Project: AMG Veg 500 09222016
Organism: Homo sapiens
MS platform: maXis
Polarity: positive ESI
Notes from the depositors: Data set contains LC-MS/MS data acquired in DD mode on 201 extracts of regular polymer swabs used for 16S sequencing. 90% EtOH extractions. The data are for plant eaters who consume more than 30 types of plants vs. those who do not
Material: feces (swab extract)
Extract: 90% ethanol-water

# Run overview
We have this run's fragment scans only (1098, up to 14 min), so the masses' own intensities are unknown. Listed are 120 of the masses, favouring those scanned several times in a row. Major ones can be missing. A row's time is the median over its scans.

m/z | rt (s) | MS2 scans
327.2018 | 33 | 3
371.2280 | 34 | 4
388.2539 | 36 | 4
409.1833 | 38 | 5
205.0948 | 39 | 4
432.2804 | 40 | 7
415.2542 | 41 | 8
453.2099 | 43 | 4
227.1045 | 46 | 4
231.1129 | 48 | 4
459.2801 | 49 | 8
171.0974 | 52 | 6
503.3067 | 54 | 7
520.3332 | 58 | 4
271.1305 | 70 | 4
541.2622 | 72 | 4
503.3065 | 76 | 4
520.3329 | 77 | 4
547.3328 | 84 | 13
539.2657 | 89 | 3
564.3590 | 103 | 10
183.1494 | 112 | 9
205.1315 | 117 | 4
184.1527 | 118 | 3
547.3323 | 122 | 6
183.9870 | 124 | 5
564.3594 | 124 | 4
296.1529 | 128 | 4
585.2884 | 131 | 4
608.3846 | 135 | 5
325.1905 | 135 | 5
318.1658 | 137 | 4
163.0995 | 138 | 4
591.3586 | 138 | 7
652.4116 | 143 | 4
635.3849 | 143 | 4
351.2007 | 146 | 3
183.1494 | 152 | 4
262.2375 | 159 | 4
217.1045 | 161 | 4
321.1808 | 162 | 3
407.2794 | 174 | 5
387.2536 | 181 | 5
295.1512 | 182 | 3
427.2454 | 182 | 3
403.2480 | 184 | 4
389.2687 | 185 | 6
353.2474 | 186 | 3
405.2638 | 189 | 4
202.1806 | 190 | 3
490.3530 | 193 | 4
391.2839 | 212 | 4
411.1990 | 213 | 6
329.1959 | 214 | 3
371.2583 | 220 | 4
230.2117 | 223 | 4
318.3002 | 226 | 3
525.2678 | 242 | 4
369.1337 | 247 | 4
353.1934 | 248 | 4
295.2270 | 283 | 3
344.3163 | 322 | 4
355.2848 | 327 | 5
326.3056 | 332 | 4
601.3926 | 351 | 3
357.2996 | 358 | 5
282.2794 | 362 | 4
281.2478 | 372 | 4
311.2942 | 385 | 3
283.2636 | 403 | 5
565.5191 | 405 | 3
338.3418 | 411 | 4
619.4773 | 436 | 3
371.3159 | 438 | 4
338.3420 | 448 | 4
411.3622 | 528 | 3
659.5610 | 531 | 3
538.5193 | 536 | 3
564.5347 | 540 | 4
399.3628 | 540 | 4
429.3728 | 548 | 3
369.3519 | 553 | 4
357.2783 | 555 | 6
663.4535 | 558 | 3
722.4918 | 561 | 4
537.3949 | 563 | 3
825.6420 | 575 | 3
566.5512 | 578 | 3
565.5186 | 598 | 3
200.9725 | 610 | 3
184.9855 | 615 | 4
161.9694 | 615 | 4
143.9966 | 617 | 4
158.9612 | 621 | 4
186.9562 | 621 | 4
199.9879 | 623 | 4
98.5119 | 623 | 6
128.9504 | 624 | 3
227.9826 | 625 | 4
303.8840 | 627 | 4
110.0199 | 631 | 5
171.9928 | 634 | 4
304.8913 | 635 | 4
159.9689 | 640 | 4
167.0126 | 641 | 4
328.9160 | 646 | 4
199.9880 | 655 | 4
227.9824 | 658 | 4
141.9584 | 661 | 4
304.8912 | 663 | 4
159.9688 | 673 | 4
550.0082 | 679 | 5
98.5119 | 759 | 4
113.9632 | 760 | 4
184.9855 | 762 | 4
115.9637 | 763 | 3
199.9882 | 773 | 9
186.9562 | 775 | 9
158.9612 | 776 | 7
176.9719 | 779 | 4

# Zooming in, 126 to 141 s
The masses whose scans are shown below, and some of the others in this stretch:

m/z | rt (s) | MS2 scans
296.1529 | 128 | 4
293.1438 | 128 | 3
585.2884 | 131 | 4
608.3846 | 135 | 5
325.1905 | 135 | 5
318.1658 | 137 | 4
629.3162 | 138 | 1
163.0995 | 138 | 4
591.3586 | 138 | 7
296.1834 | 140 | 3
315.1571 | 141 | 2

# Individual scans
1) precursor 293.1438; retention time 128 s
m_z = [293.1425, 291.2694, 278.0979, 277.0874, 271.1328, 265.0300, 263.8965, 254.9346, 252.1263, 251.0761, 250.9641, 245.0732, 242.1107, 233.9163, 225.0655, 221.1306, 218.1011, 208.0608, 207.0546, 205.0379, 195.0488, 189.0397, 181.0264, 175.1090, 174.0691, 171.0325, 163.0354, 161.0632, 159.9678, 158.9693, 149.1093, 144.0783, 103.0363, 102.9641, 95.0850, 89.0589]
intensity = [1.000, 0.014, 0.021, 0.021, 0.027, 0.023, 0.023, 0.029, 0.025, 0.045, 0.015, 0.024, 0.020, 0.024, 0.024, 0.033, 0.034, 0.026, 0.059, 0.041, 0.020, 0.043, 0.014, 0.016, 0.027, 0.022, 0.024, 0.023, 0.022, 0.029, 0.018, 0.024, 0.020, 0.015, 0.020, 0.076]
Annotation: Small ions: 89.0589 C4H9O2+. Commonly read as 89.0589 (polyethylene glycol unit), though other structures fit. Formula: undetermined. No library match.

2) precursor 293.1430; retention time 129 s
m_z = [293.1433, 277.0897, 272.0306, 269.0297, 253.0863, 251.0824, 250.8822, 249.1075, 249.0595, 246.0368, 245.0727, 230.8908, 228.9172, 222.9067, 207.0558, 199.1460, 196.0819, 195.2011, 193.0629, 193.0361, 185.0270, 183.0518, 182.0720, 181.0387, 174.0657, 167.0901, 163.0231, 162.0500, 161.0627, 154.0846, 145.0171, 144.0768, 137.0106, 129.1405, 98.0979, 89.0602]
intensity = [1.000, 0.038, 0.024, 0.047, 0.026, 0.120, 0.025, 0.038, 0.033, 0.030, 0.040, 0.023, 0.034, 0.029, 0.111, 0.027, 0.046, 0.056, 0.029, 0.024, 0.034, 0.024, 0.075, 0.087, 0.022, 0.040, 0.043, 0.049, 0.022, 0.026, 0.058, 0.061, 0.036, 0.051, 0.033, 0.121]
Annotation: Small ions: 89.0602 C4H9O2+. Commonly read as 89.0602 (polyethylene glycol unit), though other structures fit. Formula: undetermined. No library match.

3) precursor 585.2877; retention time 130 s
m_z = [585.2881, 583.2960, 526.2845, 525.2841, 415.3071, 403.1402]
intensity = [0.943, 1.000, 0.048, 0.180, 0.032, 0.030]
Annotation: Ion formula C24H50KO13+; adduct and structure open. Another ion of the same compound would help confirm this.

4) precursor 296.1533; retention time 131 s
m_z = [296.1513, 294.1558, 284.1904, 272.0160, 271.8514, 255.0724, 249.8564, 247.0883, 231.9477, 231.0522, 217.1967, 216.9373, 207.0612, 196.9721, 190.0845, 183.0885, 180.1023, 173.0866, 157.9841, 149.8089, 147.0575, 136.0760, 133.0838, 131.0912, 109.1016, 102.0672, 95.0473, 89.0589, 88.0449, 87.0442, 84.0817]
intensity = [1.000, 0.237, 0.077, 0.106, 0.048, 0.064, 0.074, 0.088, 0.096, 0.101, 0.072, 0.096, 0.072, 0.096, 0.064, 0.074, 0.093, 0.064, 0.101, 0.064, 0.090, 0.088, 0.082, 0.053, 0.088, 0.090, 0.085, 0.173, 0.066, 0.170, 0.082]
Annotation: Small ions: 136.0760 C8H10NO+, 109.1016 C8H13+, 89.0589 C4H9O2+, 87.0442 C4H7O2+. Commonly read as 136.0760 (tyrosine immonium), 89.0589 (polyethylene glycol unit), though other structures fit. Formula: undetermined. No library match.

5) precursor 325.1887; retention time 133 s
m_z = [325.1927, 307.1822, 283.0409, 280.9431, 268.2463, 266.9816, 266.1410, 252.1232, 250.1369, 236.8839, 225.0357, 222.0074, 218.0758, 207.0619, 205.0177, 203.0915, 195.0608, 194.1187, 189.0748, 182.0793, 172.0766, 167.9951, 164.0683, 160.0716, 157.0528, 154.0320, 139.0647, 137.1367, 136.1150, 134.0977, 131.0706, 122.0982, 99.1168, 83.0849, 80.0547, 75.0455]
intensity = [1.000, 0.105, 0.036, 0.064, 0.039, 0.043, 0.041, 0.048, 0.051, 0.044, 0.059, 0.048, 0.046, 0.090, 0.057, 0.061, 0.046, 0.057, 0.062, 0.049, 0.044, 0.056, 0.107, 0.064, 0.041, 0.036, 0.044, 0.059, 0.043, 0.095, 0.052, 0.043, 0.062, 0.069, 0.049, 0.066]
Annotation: Small ions: 131.0706 C6H11O3+, 99.1168 C7H15+, 83.0849 C6H11+. Formula: undetermined. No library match.

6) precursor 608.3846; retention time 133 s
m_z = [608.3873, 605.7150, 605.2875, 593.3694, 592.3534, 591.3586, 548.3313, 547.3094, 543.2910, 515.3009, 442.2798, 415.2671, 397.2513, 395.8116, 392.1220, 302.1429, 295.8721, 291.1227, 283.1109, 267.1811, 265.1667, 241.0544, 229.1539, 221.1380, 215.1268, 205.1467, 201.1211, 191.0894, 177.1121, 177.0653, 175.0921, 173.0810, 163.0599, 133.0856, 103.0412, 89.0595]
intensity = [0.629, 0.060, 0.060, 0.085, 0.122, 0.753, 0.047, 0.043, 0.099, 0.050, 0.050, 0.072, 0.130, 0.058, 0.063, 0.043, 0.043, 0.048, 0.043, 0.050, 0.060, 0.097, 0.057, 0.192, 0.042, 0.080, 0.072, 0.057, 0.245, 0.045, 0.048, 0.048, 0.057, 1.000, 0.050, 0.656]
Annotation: [M+NH4]+ of C26H54O14, probably HO-PEG13-OH, OCCOCCOCCOCCOCCOCCOCCOCCOCCOCCOCCOCCOCCO.
Peak formulas, by exact mass: 89.0595 = C4H9O2+ from *CCOCCO; 133.0856 = C6H13O3+ from *CCOCCOCCO; 163.0599 = C6H11O5+; 173.0810 = C8H13O4+; 177.1121 = C8H17O4+ from *CCOCCOCCOCCO; 215.1268 = C11H19O4+; 221.1380 = C10H21O5+ from *CCOCCOCCOCCOCCO; 241.0544 = C7H13O9+; 267.1811 = C12H27O6+ from *CCOCCOCCOCCOCCOCCO; 291.1227 = C16H19O5+; 302.1429 = C10H24NO9+; 591.3586 = C26H55O14+ (NH3 lost); 592.3534 = C25H54NO14+ (CH4 lost); 608.3873 = C26H58NO14+ precursor
Possible structures for C26H54O14 [M+NH4]+ (probability): HO-PEG13-OH, OCCOCCOCCOCCOCCOCCOCCOCCOCCOCCOCCOCCOCCO (0.80); none of these (0.20)

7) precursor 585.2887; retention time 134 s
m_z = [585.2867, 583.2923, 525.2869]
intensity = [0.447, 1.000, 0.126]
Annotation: Best ion formula, uncertain: C24H50KO13+. Another ion of the same compound would help confirm this. Much of the strong signal is not assigned to this ion.

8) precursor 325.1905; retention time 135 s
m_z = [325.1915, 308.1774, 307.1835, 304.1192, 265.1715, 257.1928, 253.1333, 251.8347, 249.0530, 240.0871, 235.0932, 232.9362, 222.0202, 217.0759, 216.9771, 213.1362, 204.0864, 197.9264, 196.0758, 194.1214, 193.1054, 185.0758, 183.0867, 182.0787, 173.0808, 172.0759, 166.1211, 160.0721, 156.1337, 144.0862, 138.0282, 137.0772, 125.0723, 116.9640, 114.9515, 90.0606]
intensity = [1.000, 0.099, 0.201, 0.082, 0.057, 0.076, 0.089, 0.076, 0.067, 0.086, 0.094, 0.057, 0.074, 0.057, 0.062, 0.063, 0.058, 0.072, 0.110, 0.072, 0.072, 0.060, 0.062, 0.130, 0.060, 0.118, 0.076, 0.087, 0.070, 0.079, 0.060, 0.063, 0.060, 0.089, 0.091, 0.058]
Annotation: Best ion formula, uncertain: C20H25N2O2+.

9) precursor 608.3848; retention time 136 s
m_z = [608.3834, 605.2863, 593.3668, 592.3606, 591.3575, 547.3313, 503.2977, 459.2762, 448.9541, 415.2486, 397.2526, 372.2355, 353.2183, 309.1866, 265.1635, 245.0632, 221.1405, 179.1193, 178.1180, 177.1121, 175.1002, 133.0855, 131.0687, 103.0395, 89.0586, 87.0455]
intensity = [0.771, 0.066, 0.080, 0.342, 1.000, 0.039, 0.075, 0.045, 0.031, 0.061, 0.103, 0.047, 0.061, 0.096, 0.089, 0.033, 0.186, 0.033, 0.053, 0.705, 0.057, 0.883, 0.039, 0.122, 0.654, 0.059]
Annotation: HO-PEG13-OH, OCCOCCOCCOCCOCCOCCOCCOCCOCCOCCOCCOCCOCCO; C26H54O14, [M+NH4]+. No standard was run. A better scan would help confirm this.
Peak formulas, by exact mass: 103.0395 = C4H7O3+; 133.0855 = C6H13O3+ from *CCOCCOCCO; 177.1121 = C8H17O4+ from *CCOCCOCCOCCO; 221.1405 = C13H19NO2+•; 265.1635 = C12H25O6+ from *CCOCCOCCOCCOCCOCCO; 591.3575 = C26H55O14+ (NH3 lost); 608.3834 = C26H58NO14+ precursor
Possible structures for C26H54O14 [M+NH4]+ (probability): HO-PEG13-OH, OCCOCCOCCOCCOCCOCCOCCOCCOCCOCCOCCOCCOCCO (0.93); none of these (0.07)

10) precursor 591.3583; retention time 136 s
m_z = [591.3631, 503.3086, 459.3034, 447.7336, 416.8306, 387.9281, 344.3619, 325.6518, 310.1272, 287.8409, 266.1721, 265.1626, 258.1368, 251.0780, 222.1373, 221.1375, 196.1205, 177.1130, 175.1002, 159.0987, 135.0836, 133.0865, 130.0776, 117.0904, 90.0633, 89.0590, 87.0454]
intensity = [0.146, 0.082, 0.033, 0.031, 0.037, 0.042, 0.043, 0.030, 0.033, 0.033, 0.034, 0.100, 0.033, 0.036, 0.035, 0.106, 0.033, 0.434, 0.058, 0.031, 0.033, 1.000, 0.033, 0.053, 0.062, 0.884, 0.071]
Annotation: Elutes with scan 6, and the two masses fit one molecule, C26H54O14, as [M+NH4]+ there and [M+H]+ here. [M+H]+ of C26H54O14, probably HO-PEG13-OH, OCCOCCOCCOCCOCCOCCOCCOCCOCCOCCOCCOCCOCCO. A better scan would help confirm this.
Peak formulas, by exact mass: 89.0590 = C4H9O2+ from *CCOCCO; 117.0904 = C6H13O2+; 133.0865 = C6H13O3+ from *CCOCCOCCO; 177.1130 = C8H17O4+ from *CCOCCOCCOCCO; 221.1375 = C10H21O5+ from *CCOCCOCCOCCOCCO; 591.3631 = C26H55O14+ precursor
Possible structures for C26H54O14 [M+H]+ (probability): HO-PEG13-OH, OCCOCCOCCOCCOCCOCCOCCOCCOCCOCCOCCOCCOCCO (0.87); none of these (0.13)

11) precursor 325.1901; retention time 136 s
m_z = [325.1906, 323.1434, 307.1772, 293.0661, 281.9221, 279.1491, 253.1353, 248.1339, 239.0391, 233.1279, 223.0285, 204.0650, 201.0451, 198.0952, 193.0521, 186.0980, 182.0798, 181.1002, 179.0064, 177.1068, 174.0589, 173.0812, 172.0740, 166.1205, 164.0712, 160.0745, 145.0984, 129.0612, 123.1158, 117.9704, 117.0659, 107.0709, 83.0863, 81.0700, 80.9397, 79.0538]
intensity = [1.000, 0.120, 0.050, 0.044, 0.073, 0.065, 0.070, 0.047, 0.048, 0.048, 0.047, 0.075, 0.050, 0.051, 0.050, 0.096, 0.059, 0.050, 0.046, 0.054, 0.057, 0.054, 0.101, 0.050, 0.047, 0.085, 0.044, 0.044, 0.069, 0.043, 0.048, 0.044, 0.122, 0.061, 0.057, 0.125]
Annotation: Best ion formula, uncertain: C20H25N2O2+.

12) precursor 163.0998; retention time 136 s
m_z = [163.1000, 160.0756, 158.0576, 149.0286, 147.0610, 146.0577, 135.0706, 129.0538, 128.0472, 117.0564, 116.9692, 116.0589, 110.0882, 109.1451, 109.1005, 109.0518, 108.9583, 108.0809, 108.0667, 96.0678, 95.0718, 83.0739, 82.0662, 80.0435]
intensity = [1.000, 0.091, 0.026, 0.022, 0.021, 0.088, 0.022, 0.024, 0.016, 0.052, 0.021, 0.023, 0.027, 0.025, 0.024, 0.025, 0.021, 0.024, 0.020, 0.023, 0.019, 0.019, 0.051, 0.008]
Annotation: Small ions: 109.1005 C8H13+, 108.0809 C7H10N+. Formula: undetermined. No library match.

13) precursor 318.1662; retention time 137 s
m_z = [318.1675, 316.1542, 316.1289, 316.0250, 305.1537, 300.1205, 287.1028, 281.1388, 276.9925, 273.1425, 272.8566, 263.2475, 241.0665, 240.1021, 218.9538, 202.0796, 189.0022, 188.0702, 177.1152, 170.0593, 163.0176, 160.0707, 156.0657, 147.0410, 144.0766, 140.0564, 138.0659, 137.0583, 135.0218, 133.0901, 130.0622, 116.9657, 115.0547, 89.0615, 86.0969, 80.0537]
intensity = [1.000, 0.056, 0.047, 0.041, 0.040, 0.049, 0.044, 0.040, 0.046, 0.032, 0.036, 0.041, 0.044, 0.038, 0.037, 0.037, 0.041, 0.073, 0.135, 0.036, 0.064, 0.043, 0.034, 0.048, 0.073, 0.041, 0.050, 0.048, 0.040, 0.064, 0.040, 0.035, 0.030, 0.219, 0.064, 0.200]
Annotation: Small ions: 156.0657 C7H10NO3+, 144.0766 C5H10N3O2+, 138.0659 C6H8N3O+, 115.0547 C9H7+, 86.0969 C5H12N+. Commonly read as 86.0969 (leucine or isoleucine immonium), though other structures fit. Formula: undetermined. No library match.

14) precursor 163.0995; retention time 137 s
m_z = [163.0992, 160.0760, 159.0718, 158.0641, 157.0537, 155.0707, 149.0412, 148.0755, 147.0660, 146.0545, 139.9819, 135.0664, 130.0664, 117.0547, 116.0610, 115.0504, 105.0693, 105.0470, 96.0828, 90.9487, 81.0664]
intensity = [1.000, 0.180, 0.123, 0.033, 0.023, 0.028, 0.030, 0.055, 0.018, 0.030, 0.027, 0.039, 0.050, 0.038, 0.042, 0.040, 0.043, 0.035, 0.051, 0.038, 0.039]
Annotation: Small ions: 135.0664 C6H7N4+, 105.0693 C8H9+. Formula: undetermined. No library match.

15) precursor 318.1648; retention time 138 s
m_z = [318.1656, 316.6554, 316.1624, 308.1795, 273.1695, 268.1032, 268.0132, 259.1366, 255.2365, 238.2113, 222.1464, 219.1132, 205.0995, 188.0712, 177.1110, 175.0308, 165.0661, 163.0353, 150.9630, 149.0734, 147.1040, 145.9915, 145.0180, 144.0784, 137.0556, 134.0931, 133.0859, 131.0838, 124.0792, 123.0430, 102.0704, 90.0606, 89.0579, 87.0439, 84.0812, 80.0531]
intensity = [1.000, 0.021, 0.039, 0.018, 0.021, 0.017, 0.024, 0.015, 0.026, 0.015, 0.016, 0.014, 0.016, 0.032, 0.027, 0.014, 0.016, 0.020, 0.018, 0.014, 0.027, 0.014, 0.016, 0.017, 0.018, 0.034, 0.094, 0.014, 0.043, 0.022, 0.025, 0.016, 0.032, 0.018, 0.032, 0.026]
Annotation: Small ions: 133.0859 C6H13O3+, 87.0439 C4H7O2+, 84.0812 C5H10N+. Commonly read as 133.0859 (polyethylene glycol unit), 84.0812 (lysine or pipecolate immonium), though other structures fit. Formula: undetermined. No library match.

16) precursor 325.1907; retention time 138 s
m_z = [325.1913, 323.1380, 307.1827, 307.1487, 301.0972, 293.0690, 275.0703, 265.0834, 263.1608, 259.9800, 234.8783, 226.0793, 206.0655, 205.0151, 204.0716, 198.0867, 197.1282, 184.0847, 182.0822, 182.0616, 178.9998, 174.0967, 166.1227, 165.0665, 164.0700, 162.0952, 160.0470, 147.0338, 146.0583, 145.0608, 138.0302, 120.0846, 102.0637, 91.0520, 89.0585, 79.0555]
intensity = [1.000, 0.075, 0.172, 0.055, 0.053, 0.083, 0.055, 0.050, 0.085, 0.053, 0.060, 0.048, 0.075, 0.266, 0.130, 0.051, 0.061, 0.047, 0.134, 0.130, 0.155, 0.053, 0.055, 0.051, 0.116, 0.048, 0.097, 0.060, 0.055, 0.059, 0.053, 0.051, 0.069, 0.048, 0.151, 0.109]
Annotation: Best ion formula, uncertain: C20H25N2O2+.

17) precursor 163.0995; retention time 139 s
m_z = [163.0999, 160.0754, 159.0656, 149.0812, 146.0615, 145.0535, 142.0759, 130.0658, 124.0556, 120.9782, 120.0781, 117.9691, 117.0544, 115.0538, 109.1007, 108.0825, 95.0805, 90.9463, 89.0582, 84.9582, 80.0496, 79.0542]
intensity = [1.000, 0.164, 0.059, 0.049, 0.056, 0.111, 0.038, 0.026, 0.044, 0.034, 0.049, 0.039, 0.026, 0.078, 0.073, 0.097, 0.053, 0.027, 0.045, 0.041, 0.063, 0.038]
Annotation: Small ions: 109.1007 C8H13+, 80.0496 C5H6N+. Formula: undetermined. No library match.

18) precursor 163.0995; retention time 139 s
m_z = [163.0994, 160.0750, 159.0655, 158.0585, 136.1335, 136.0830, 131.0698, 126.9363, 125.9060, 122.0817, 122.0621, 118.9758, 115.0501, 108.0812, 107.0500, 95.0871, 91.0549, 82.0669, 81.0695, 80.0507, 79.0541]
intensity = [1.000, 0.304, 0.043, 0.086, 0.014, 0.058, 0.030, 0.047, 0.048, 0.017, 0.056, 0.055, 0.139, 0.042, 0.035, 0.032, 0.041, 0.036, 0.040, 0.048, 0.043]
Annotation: Small ions: 108.0812 C7H10N+, 91.0549 C7H7+. Formula: undetermined. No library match.

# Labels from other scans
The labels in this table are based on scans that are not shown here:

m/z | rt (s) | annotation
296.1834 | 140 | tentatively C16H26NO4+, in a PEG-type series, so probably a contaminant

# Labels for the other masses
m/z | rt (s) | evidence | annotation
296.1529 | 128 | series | probably an ethoxylated polymer, in a series 44.026 Da apart in neutral mass
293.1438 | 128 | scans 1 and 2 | unknown
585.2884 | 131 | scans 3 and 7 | probably C24H50KO13+
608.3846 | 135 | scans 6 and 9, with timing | probably [M+NH4]+ of the molecule that gives 591.3586 (likely HO-PEG13-OH), usually a lab contaminant
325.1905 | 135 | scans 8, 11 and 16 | tentatively C20H25N2O2+
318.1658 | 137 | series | probably an ethoxylated polymer, in a series 44.026 Da apart in neutral mass
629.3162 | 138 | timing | probably [M+K]+ of the molecule that gives 591.3586 (likely HO-PEG13-OH), usually a lab contaminant
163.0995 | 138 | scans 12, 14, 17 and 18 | unknown
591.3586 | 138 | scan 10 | likely HO-PEG13-OH, C26H54O14 [M+H]+, usually a lab contaminant
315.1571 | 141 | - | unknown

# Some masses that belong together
- At 138 s, 3 masses probably come from one molecule, likely HO-PEG13-OH (C26H54O14), usually a lab contaminant: 591.3586 [M+H]+, 608.3846 [M+NH4]+ and 629.3162 [M+K]+.